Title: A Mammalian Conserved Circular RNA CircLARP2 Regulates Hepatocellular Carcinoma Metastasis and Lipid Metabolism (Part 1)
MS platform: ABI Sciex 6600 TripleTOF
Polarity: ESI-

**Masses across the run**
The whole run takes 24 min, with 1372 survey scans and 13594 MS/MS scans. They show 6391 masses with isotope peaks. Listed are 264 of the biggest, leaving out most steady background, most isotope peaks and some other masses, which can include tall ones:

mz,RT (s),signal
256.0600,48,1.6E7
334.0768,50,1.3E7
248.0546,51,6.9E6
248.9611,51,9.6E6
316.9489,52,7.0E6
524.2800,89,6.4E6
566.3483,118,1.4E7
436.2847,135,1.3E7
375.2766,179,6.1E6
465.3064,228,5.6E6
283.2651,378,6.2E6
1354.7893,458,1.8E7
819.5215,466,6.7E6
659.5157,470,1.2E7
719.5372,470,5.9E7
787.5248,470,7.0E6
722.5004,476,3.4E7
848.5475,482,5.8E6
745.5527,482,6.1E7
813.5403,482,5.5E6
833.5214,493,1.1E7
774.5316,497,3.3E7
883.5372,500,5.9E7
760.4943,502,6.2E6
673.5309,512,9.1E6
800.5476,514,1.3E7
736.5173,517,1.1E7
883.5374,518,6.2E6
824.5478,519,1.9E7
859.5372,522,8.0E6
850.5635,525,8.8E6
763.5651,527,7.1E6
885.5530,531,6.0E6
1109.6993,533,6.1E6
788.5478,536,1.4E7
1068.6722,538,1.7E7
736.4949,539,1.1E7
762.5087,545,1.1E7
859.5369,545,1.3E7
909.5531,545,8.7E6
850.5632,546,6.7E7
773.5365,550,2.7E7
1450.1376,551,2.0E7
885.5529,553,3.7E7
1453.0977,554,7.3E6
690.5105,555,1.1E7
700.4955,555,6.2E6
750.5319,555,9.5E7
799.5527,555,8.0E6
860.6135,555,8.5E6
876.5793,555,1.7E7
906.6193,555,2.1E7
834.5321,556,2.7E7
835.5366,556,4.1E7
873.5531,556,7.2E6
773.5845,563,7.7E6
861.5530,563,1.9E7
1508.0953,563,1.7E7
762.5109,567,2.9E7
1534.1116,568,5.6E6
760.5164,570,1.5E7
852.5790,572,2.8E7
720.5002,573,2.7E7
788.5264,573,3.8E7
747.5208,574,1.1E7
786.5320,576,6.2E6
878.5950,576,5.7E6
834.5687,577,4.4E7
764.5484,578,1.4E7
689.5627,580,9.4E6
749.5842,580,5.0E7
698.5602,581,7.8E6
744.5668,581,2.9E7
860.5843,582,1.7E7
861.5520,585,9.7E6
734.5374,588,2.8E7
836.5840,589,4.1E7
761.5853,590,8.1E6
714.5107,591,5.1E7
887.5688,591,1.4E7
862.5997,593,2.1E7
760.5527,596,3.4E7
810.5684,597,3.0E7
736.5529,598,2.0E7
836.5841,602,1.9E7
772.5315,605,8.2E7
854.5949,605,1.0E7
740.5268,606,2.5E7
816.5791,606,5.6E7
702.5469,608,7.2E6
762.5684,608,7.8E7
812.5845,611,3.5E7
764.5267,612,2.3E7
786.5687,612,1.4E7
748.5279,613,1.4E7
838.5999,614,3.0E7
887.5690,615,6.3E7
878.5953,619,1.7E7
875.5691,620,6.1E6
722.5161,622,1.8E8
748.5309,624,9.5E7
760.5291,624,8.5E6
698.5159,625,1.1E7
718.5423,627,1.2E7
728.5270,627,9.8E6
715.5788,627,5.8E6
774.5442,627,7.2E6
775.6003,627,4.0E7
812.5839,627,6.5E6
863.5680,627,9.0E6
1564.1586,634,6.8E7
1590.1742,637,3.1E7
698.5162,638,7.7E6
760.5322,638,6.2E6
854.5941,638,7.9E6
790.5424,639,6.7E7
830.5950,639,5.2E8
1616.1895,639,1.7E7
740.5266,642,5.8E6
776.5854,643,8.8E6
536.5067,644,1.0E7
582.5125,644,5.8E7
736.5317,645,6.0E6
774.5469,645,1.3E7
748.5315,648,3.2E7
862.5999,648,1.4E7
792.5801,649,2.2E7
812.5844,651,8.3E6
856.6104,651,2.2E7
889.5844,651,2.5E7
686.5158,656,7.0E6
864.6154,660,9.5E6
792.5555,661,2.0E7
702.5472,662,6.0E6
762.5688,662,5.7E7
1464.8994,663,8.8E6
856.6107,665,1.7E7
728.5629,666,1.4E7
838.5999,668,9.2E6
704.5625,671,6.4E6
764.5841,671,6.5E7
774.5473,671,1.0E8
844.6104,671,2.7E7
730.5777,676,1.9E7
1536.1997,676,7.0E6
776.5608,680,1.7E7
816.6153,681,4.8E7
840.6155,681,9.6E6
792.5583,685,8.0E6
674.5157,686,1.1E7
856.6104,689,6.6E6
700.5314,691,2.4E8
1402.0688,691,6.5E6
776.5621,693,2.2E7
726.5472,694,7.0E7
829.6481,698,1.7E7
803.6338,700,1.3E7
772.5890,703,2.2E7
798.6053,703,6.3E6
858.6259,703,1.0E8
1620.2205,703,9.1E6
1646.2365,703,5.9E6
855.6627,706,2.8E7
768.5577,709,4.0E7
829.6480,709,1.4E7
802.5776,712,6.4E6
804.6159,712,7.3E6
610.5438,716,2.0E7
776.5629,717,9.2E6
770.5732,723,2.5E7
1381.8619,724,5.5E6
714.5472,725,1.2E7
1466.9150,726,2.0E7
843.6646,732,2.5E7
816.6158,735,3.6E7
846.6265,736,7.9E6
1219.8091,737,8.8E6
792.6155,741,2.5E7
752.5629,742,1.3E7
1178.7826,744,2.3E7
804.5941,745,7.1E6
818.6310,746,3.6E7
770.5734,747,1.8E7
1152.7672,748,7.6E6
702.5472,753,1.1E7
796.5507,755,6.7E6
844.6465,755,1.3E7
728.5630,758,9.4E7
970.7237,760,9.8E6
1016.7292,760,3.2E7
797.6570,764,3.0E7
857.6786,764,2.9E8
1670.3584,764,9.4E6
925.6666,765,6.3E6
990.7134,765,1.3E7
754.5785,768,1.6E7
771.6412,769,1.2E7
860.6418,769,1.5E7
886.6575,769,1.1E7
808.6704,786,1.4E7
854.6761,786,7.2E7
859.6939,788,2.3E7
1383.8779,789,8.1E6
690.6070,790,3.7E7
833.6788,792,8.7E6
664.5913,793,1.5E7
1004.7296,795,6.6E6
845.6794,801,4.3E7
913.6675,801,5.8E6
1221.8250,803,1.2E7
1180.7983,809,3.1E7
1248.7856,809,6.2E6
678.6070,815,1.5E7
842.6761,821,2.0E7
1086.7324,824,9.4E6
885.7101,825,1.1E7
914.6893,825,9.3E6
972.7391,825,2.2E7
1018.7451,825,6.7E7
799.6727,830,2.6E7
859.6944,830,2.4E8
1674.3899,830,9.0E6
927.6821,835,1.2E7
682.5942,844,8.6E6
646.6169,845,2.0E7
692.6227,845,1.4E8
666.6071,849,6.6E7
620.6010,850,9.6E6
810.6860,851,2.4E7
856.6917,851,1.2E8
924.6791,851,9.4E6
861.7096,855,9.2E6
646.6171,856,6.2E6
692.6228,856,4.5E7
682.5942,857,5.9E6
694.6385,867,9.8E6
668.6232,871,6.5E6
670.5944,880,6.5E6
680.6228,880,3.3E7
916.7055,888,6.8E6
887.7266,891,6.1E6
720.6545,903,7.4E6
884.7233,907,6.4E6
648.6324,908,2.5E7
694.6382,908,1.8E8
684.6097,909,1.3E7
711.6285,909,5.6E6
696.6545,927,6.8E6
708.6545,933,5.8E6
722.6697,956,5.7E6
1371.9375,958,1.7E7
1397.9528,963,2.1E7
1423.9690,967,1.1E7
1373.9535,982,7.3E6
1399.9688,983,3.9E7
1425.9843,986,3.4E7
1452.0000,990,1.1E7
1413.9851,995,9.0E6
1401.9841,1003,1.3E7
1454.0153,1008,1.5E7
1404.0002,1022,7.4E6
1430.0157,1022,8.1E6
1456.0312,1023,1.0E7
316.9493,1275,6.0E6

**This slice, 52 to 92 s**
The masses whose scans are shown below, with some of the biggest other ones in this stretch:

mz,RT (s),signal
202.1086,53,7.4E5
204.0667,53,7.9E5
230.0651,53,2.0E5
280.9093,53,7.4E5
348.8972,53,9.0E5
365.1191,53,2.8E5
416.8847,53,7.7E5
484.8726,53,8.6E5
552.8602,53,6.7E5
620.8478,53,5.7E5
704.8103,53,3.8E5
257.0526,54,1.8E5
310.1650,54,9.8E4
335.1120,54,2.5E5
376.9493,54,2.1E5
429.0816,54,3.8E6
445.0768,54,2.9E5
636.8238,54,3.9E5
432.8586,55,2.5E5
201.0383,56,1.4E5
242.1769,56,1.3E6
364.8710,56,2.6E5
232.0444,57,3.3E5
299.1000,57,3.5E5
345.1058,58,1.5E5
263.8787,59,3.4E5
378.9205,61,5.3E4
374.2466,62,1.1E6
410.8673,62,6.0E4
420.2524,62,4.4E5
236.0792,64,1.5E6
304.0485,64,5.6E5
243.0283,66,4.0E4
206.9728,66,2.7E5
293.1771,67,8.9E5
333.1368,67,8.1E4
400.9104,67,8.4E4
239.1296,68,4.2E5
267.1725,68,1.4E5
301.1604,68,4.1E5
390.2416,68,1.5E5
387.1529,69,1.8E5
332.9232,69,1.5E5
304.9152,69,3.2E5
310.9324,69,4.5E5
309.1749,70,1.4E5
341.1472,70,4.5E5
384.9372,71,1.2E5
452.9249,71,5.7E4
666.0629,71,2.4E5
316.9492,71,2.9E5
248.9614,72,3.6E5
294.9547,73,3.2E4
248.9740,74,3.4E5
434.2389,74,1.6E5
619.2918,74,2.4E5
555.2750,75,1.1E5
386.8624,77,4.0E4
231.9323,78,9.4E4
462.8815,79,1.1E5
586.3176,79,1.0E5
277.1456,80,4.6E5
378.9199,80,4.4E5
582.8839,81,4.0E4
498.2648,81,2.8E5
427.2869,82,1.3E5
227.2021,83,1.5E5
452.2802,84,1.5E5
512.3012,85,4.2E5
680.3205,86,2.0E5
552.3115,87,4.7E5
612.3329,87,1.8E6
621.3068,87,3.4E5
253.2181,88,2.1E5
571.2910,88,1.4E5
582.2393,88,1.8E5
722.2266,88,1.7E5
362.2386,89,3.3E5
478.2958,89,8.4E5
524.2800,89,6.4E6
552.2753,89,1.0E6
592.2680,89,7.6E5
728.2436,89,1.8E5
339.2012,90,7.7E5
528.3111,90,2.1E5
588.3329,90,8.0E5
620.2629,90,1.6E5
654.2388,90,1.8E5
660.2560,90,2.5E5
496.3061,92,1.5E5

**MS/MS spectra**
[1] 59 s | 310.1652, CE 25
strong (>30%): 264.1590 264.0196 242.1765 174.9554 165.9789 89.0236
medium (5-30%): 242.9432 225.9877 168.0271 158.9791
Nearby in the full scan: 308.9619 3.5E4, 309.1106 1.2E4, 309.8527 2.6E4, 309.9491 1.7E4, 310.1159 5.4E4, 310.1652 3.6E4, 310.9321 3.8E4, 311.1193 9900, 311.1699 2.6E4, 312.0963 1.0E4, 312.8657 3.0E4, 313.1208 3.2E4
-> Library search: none. No formula scored well. Neutral losses: CH2O2 to 264.1590. The spectrum may be mixed.

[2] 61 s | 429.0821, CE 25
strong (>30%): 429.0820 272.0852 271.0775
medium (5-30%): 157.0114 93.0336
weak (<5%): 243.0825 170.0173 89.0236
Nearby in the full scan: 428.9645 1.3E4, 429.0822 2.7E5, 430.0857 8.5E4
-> [M-H]- of C25H18O5S; a weak lead is O=C1C=CC(=C(c2ccc(O)cc2)c2ccccc2S(=O)(=O)Oc2ccccc2)C=C1 or something close to it.
Annotated peaks:
- 243.0825 = C18H11O- (loss of C7H6O4S)
- 271.0775 = C19H11O2- (loss of C6H6O3S)
- 272.0852 = C19H12O2-•
- 429.0820 = C25H17O5S- precursor
Structure candidates for C25H18O5S [M-H]-, most likely first:
- O=C1C=CC(=C(c2ccc(O)cc2)c2ccccc2S(=O)(=O)Oc2ccccc2)C=C1, p=0.42
- O=S1(=O)OC(c2ccc(O)cc2)(c2ccc(O)cc2)c2cccc(-c3ccccc3)c21 (in silico), p=0.03
- O=S(=O)(O)c1ccc2c(c1)C(c1ccc(O)cc1)(c1ccc(O)cc1)c1ccccc1-2 (in silico), p=0.03
- other, p=0.52

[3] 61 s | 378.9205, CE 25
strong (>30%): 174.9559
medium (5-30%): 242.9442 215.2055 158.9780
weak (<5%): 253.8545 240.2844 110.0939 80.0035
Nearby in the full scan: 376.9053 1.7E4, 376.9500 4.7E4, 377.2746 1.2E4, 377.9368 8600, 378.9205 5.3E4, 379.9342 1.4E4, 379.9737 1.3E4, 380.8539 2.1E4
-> Likely inorganic or metal-containing ion. A better scan would help confirm this.

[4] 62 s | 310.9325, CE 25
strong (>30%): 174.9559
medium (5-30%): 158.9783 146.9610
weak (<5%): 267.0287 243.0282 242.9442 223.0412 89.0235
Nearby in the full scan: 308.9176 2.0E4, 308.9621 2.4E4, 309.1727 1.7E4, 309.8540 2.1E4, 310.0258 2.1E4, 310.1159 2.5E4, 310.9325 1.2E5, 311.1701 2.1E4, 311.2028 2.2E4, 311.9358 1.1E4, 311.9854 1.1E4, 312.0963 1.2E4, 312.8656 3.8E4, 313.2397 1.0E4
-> Likely inorganic or metal-containing ion.

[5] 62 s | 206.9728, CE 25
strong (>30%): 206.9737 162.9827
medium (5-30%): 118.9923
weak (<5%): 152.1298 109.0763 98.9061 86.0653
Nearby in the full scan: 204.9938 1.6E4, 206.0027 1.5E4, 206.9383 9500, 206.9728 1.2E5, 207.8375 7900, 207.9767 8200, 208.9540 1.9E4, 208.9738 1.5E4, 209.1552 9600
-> Best ion formula, uncertain: C4F5O4-.
Annotated peaks:
- 118.9923 = C2F5- (loss of C2O4)
- 162.9827 = C3F5O2- (loss of CO2)
- 206.9737 = C4F5O4- precursor
Structure candidates for C4HF5O4 [M-H]-, most likely first:
- 2,2,3,3-tetrafluoro-4-fluorooxy-4-oxobutanoic acid, O=C(O)C(F)(F)C(F)(F)C(=O)OF, p=0.06
- O=C(O)OC(=O)C(F)(F)C(F)(F)F (in silico), p=0.05
- other, p=0.89

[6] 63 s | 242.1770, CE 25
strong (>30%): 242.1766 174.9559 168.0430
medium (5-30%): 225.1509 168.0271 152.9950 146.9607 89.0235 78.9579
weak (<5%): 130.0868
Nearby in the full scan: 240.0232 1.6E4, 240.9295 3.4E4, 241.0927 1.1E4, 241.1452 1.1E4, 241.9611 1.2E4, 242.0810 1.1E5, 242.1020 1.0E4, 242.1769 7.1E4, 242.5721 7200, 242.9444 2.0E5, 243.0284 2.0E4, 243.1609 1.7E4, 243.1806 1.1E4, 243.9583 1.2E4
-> Ion formula C13H24NO3-; adduct and structure open. A better scan would help confirm this. The spectrum may be mixed.

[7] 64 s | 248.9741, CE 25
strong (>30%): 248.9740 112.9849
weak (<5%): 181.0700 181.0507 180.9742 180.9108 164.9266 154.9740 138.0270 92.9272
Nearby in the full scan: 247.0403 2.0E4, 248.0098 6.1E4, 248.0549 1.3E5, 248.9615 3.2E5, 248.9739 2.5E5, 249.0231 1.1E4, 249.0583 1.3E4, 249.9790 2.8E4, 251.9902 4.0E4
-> Likely inorganic or metal-containing ion. The spectrum may be mixed.

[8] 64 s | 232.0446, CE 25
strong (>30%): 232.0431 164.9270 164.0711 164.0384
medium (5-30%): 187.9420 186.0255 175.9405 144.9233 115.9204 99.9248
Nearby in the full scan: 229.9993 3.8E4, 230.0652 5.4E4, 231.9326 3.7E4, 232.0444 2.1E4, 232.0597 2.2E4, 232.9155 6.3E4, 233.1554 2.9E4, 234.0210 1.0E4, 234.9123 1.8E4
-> Likely inorganic or metal-containing ion. The spectrum may be mixed.

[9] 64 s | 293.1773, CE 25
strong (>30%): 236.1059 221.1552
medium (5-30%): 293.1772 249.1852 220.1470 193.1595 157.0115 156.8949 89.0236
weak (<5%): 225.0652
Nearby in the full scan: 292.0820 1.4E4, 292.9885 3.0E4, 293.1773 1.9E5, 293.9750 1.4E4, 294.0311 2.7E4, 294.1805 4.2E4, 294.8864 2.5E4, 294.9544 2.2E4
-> Likely formula C17H26O4 ([M-H]-, ion C17H25O4-).
Annotated peaks:
- 193.1595 = C13H21O- (loss of C4H4O3)
- 220.1470 = C14H20O2-•
- 221.1552 = C14H21O2- (loss of C3H4O2)
- 236.1059 = C13H16O4-•
- 293.1772 = C17H25O4- precursor
Structure candidates for C17H26O4 [M-H]-, most likely first:
- CC(C)(C)C1=CC(O)(CCC(=O)O)C=C(C(C)(C)C)C1=O, p=0.18
- CCOC(=O)C1=CC(O)(C(C)(C)C)C(=O)C(C(C)(C)C)=C1, p=0.04
- (3,5-ditert-butyl-4-hydroxyphenyl) 3-hydroxypropanoate, CC(C)(C)c1cc(OC(=O)CCO)cc(C(C)(C)C)c1O, p=0.04
- other, p=0.74

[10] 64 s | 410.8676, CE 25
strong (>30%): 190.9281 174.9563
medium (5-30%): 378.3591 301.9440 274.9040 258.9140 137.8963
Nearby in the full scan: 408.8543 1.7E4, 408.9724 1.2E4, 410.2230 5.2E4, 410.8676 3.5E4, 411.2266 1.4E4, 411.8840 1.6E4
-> Likely inorganic or metal-containing ion.

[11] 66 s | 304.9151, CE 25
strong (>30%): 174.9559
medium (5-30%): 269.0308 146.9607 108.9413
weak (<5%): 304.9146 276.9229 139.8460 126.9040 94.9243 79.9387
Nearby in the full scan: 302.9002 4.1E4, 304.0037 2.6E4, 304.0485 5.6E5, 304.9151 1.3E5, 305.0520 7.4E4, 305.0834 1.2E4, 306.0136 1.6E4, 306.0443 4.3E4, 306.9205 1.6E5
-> Likely inorganic or metal-containing ion.

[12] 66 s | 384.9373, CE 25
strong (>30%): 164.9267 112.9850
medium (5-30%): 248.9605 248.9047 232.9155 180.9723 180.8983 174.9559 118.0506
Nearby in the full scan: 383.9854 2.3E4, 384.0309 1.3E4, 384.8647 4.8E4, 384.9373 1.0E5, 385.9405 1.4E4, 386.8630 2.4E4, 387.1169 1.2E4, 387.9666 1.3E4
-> Likely inorganic or metal-containing ion.

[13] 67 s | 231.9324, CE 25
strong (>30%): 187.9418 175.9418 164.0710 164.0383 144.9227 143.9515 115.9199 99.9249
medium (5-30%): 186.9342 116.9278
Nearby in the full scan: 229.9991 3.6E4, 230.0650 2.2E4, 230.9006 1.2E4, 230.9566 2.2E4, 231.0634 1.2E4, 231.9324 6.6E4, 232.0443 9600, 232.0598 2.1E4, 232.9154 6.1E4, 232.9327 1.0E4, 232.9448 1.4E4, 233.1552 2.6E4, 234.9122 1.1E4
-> Likely inorganic or metal-containing ion.

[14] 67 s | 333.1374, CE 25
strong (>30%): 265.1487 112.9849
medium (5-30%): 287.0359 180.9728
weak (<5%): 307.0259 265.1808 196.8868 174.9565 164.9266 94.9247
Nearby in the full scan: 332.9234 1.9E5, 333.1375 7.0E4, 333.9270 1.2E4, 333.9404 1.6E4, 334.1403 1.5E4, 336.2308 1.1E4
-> Best ion formula, uncertain: C13H26NaO6S-. This ion alone may not settle the call. The spectrum may be mixed.

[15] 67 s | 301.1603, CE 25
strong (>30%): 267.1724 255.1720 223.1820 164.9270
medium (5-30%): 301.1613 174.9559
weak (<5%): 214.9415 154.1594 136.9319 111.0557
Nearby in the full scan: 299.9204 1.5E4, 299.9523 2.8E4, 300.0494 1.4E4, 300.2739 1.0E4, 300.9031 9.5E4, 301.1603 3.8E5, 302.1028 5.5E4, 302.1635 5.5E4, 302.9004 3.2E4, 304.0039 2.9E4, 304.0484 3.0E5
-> Likely formula C14H26N2O3S ([M-H]-, ion C14H25N2O3S-). Class: Carboxylic acids and derivatives.
Annotated peaks:
- 223.1820 = C13H23N2O- (loss of CH2O2S)
- 255.1720 = C13H23N2O3- (loss of CH2S)
- 267.1724 = C14H23N2O3- (loss of H2S)
- 301.1613 = C14H25N2O3S- precursor
Structure candidates for C14H26N2O3S [M-H]-, most likely first:
- 2-[(2-octyl-1,3-thiazolidine-4-carbonyl)amino]acetic acid, CCCCCCCCC1NC(C(=O)NCC(=O)O)CS1, p=0.10
- other, p=0.90

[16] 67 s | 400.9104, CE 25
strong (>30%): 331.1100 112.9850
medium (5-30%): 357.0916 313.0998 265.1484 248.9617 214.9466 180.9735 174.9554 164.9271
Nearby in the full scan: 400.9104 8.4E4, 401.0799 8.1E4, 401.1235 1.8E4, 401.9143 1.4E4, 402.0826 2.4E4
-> Likely inorganic or metal-containing ion. The spectrum may be mixed.

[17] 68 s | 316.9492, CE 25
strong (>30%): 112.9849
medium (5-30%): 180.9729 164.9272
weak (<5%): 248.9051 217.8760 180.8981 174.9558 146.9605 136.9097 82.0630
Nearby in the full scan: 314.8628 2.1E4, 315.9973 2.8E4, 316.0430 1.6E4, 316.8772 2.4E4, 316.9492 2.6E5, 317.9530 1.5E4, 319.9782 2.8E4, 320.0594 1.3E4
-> Likely inorganic or metal-containing ion.

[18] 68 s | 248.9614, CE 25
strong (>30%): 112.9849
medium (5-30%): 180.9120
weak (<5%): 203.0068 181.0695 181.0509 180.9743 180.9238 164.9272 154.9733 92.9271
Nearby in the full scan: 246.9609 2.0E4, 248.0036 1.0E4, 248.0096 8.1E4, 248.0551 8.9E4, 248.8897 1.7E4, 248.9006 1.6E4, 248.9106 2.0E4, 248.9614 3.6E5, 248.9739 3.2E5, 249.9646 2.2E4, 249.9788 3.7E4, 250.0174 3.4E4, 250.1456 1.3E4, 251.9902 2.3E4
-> Likely inorganic or metal-containing ion. A better scan would help confirm this. The spectrum may be mixed.

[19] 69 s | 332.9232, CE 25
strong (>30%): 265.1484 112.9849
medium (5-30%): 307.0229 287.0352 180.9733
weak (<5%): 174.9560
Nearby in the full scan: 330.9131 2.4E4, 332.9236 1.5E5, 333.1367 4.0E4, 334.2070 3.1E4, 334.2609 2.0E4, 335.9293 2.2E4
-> Likely inorganic or metal-containing ion. A better scan would help confirm this.

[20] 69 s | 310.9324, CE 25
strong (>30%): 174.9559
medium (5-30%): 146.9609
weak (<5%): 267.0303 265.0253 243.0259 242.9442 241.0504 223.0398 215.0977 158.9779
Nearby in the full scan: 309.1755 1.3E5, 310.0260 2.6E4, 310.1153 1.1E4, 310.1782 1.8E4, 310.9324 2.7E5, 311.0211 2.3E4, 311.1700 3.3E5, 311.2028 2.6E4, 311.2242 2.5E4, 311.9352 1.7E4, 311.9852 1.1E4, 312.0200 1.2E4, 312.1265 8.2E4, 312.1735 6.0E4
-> Likely inorganic or metal-containing ion. The spectrum may be mixed.

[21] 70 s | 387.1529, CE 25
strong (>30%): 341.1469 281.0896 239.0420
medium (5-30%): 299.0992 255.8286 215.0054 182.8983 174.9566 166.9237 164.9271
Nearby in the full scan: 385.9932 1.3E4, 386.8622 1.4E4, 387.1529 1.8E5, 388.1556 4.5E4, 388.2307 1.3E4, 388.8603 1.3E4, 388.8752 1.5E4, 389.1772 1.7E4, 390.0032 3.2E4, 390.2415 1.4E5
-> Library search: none. Ranked ion formulas (unconfirmed): C18H28ClN2O3S- 0.29. Neutral losses: CH2O2 to 341.1469.

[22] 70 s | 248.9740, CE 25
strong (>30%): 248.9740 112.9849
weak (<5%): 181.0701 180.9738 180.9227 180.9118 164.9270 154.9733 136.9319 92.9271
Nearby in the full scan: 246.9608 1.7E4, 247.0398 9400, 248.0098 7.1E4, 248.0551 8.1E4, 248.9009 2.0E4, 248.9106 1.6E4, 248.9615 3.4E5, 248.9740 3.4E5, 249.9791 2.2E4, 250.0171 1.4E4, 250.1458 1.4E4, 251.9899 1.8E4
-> Likely inorganic or metal-containing ion. A better scan would help confirm this. The spectrum may be mixed.

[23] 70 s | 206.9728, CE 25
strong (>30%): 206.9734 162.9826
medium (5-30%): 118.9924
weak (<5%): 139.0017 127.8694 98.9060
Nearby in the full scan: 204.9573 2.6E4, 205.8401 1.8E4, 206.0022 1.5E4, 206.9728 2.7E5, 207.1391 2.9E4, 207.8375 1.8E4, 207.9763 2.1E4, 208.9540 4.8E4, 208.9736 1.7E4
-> Likely inorganic or metal-containing ion.

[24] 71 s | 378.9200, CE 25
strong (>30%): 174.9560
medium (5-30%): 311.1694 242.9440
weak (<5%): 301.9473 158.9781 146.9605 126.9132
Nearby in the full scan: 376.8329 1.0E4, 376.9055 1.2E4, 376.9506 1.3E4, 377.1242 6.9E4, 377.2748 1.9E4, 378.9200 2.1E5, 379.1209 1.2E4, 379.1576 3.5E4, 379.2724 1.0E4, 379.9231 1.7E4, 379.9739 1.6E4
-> Likely inorganic or metal-containing ion.

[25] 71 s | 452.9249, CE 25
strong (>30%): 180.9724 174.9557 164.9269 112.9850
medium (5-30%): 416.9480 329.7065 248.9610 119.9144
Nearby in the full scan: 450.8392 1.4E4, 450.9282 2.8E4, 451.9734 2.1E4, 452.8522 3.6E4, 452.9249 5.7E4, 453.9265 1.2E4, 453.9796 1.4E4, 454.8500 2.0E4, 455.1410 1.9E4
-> Likely inorganic or metal-containing ion.

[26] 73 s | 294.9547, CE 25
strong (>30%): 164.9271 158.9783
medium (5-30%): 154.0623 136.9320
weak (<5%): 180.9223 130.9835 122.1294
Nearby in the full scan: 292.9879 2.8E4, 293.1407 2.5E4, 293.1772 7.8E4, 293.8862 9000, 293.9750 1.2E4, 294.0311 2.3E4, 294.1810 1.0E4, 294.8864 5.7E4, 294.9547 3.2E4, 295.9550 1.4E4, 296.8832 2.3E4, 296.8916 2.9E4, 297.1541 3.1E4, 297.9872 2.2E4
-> Likely inorganic or metal-containing ion. The spectrum may be mixed.

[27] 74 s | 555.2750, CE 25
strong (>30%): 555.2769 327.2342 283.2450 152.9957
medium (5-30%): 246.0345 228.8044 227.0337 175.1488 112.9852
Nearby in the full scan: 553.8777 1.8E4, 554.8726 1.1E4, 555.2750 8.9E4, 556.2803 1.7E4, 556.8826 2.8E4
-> [M-H]- of LPG 22:6, C28H45O9P (rule-based lipid annotation). The chain is known only by its carbons and double bonds.
Annotated peaks:
- 152.9957 = C3H6O5P-
- 175.1488 = C13H19-
- 227.0337 = C6H12O7P-
- 283.2450 = C21H31-
- 327.2342 = C22H31O2-
- 555.2769 = C28H44O9P- precursor

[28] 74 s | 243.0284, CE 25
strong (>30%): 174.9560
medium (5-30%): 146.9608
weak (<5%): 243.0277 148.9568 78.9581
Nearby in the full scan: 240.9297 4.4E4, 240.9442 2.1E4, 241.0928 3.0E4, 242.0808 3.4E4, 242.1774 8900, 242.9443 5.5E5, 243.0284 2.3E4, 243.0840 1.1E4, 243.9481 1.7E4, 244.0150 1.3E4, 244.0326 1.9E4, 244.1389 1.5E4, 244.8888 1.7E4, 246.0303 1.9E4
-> Likely inorganic or metal-containing ion. The spectrum may be mixed.

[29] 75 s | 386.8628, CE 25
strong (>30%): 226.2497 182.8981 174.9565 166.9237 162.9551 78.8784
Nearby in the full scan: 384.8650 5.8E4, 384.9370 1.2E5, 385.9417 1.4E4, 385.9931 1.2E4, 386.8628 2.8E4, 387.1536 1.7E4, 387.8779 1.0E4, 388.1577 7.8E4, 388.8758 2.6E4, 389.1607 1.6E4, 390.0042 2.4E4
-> Likely inorganic or metal-containing ion.

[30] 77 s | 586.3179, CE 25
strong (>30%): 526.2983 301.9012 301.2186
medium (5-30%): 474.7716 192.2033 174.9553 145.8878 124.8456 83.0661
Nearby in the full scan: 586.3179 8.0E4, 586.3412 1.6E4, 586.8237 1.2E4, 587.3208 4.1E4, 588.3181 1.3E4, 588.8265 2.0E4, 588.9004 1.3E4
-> Lipid: LPC 20:5 (C28H48NO7P, [M+HCOO]-).
Annotated peaks:
- 301.2186 = C20H29O2-

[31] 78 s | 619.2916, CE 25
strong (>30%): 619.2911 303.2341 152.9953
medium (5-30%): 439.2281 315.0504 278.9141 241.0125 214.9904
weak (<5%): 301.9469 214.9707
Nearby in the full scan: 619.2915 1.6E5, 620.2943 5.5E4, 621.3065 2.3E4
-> Level 3: LPI 20:4 | C29H49O12P | [M-H]-.
Annotated peaks:
- 152.9953 = C3H6O5P-
- 241.0125 = C6H10O8P-
- 303.2341 = C20H31O2-
- 315.0504 = C9H16O10P-
- 439.2281 = C23H36O6P- (loss of C6H12O6)
- 619.2911 = C29H48O12P- precursor

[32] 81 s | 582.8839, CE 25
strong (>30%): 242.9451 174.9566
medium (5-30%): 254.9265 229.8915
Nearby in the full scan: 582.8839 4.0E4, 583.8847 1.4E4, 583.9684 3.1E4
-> Likely inorganic or metal-containing ion.

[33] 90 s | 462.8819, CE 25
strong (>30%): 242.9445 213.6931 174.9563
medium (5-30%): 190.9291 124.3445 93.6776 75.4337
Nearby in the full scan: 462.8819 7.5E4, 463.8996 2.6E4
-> Likely inorganic or metal-containing ion.

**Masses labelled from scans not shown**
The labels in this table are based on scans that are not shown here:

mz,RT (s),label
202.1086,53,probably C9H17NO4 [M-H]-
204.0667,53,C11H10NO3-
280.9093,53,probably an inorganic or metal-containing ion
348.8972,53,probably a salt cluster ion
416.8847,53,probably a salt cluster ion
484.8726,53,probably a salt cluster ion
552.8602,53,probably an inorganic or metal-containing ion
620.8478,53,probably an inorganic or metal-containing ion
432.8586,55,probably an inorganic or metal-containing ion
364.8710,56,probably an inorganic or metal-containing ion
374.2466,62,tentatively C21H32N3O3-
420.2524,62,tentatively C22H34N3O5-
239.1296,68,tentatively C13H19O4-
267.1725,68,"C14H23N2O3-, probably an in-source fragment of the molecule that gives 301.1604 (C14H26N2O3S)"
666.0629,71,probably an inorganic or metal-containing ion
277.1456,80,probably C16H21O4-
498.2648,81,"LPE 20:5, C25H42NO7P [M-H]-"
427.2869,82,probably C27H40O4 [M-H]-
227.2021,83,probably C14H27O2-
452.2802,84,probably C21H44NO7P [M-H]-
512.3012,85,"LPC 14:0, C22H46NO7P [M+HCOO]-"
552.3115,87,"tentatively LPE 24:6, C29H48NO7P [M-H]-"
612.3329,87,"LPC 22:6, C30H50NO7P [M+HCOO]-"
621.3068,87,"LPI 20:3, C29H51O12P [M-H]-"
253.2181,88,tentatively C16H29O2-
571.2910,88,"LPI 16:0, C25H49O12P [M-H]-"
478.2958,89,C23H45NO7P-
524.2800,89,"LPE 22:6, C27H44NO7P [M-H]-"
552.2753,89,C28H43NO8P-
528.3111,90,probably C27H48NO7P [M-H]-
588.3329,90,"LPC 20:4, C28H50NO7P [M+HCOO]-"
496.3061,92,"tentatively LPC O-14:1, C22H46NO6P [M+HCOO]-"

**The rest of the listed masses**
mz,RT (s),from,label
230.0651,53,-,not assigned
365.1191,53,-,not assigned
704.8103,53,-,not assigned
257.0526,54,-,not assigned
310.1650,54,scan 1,not assigned
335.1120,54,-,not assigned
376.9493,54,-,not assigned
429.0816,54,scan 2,"tentatively O=C1C=CC(=C(c2ccc(O)cc2)c2ccccc2S(=O)(=O)Oc2ccccc2)C=C1 or an isomer, C25H18O5S [M-H]-, usually a lab contaminant"
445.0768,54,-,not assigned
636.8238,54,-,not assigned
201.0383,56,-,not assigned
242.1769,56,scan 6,probably C13H24NO3- (the spectrum may be mixed)
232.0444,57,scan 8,probably an inorganic or metal-containing ion
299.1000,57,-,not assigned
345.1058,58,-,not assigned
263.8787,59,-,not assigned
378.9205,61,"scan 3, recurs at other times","probably an inorganic or metal-containing ion (perhaps background, or a peak's tail)"
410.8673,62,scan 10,probably an inorganic or metal-containing ion
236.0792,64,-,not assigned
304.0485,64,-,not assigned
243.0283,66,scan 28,probably an inorganic or metal-containing ion
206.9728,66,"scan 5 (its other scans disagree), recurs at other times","tentatively C4F5O4- (perhaps background, or a peak's tail)"
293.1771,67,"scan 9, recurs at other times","probably C17H26O4 [M-H]- (perhaps background, or a peak's tail)"
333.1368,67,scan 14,tentatively C13H26NaO6S- (the spectrum may be mixed)
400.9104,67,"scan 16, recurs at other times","probably an inorganic or metal-containing ion (perhaps background, or a peak's tail)"
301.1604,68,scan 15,probably C14H26N2O3S [M-H]-
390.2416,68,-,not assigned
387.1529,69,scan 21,not assigned
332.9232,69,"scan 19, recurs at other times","probably an inorganic or metal-containing ion (perhaps background, or a peak's tail)"
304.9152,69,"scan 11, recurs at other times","probably an inorganic or metal-containing ion (perhaps background, or a peak's tail)"
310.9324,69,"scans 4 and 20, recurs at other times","probably an inorganic or metal-containing ion (perhaps background, or a peak's tail)"
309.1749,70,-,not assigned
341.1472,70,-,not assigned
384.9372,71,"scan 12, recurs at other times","probably an inorganic or metal-containing ion (perhaps background, or a peak's tail)"
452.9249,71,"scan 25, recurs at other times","probably an inorganic or metal-containing ion (perhaps background, or a peak's tail)"
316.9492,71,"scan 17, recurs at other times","probably an inorganic or metal-containing ion (perhaps background, or a peak's tail)"
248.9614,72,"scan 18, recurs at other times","probably an inorganic or metal-containing ion (perhaps background, or a peak's tail)"
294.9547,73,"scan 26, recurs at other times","probably an inorganic or metal-containing ion (perhaps background, or a peak's tail)"
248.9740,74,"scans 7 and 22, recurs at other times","probably an inorganic or metal-containing ion (perhaps background, or a peak's tail)"
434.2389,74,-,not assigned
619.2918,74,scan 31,"LPI 20:4, C29H49O12P [M-H]-"
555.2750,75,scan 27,"LPG 22:6, C28H45O9P [M-H]-"
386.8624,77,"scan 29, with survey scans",probably an isotope peak of 384.8645
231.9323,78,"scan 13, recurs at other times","probably an inorganic or metal-containing ion (perhaps background, or a peak's tail)"
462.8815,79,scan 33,probably an inorganic or metal-containing ion
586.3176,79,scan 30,"LPC 20:5, C28H48NO7P [M+HCOO]-"
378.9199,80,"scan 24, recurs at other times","probably an inorganic or metal-containing ion (perhaps background, or a peak's tail)"
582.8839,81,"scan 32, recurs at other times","probably an inorganic or metal-containing ion (perhaps background, or a peak's tail)"
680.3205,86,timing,probably [M+HCOO+HCOONa]- of the molecule that gives 612.3329 (LPC 22:6)
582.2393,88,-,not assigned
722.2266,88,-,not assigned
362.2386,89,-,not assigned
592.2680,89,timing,probably [M-H+HCOONa]- of the molecule that gives 524.2800 (LPE 22:6)
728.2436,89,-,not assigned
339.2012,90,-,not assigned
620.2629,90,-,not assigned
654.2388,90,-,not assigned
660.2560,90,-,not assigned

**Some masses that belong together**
- At 68 s, 2 masses probably come from one molecule, C14H26N2O3S: 301.1604 [M-H]- and 267.1725 fragment.
- At 87 s, 2 masses probably come from one molecule, LPC 22:6 (C30H50NO7P): 612.3329 [M+HCOO]- and 680.3205 [M+HCOO+HCOONa]-.
- At 89 s, 2 masses probably come from one molecule, LPE 22:6 (C27H44NO7P): 524.2800 [M-H]- and 592.2680 [M-H+HCOONa]-.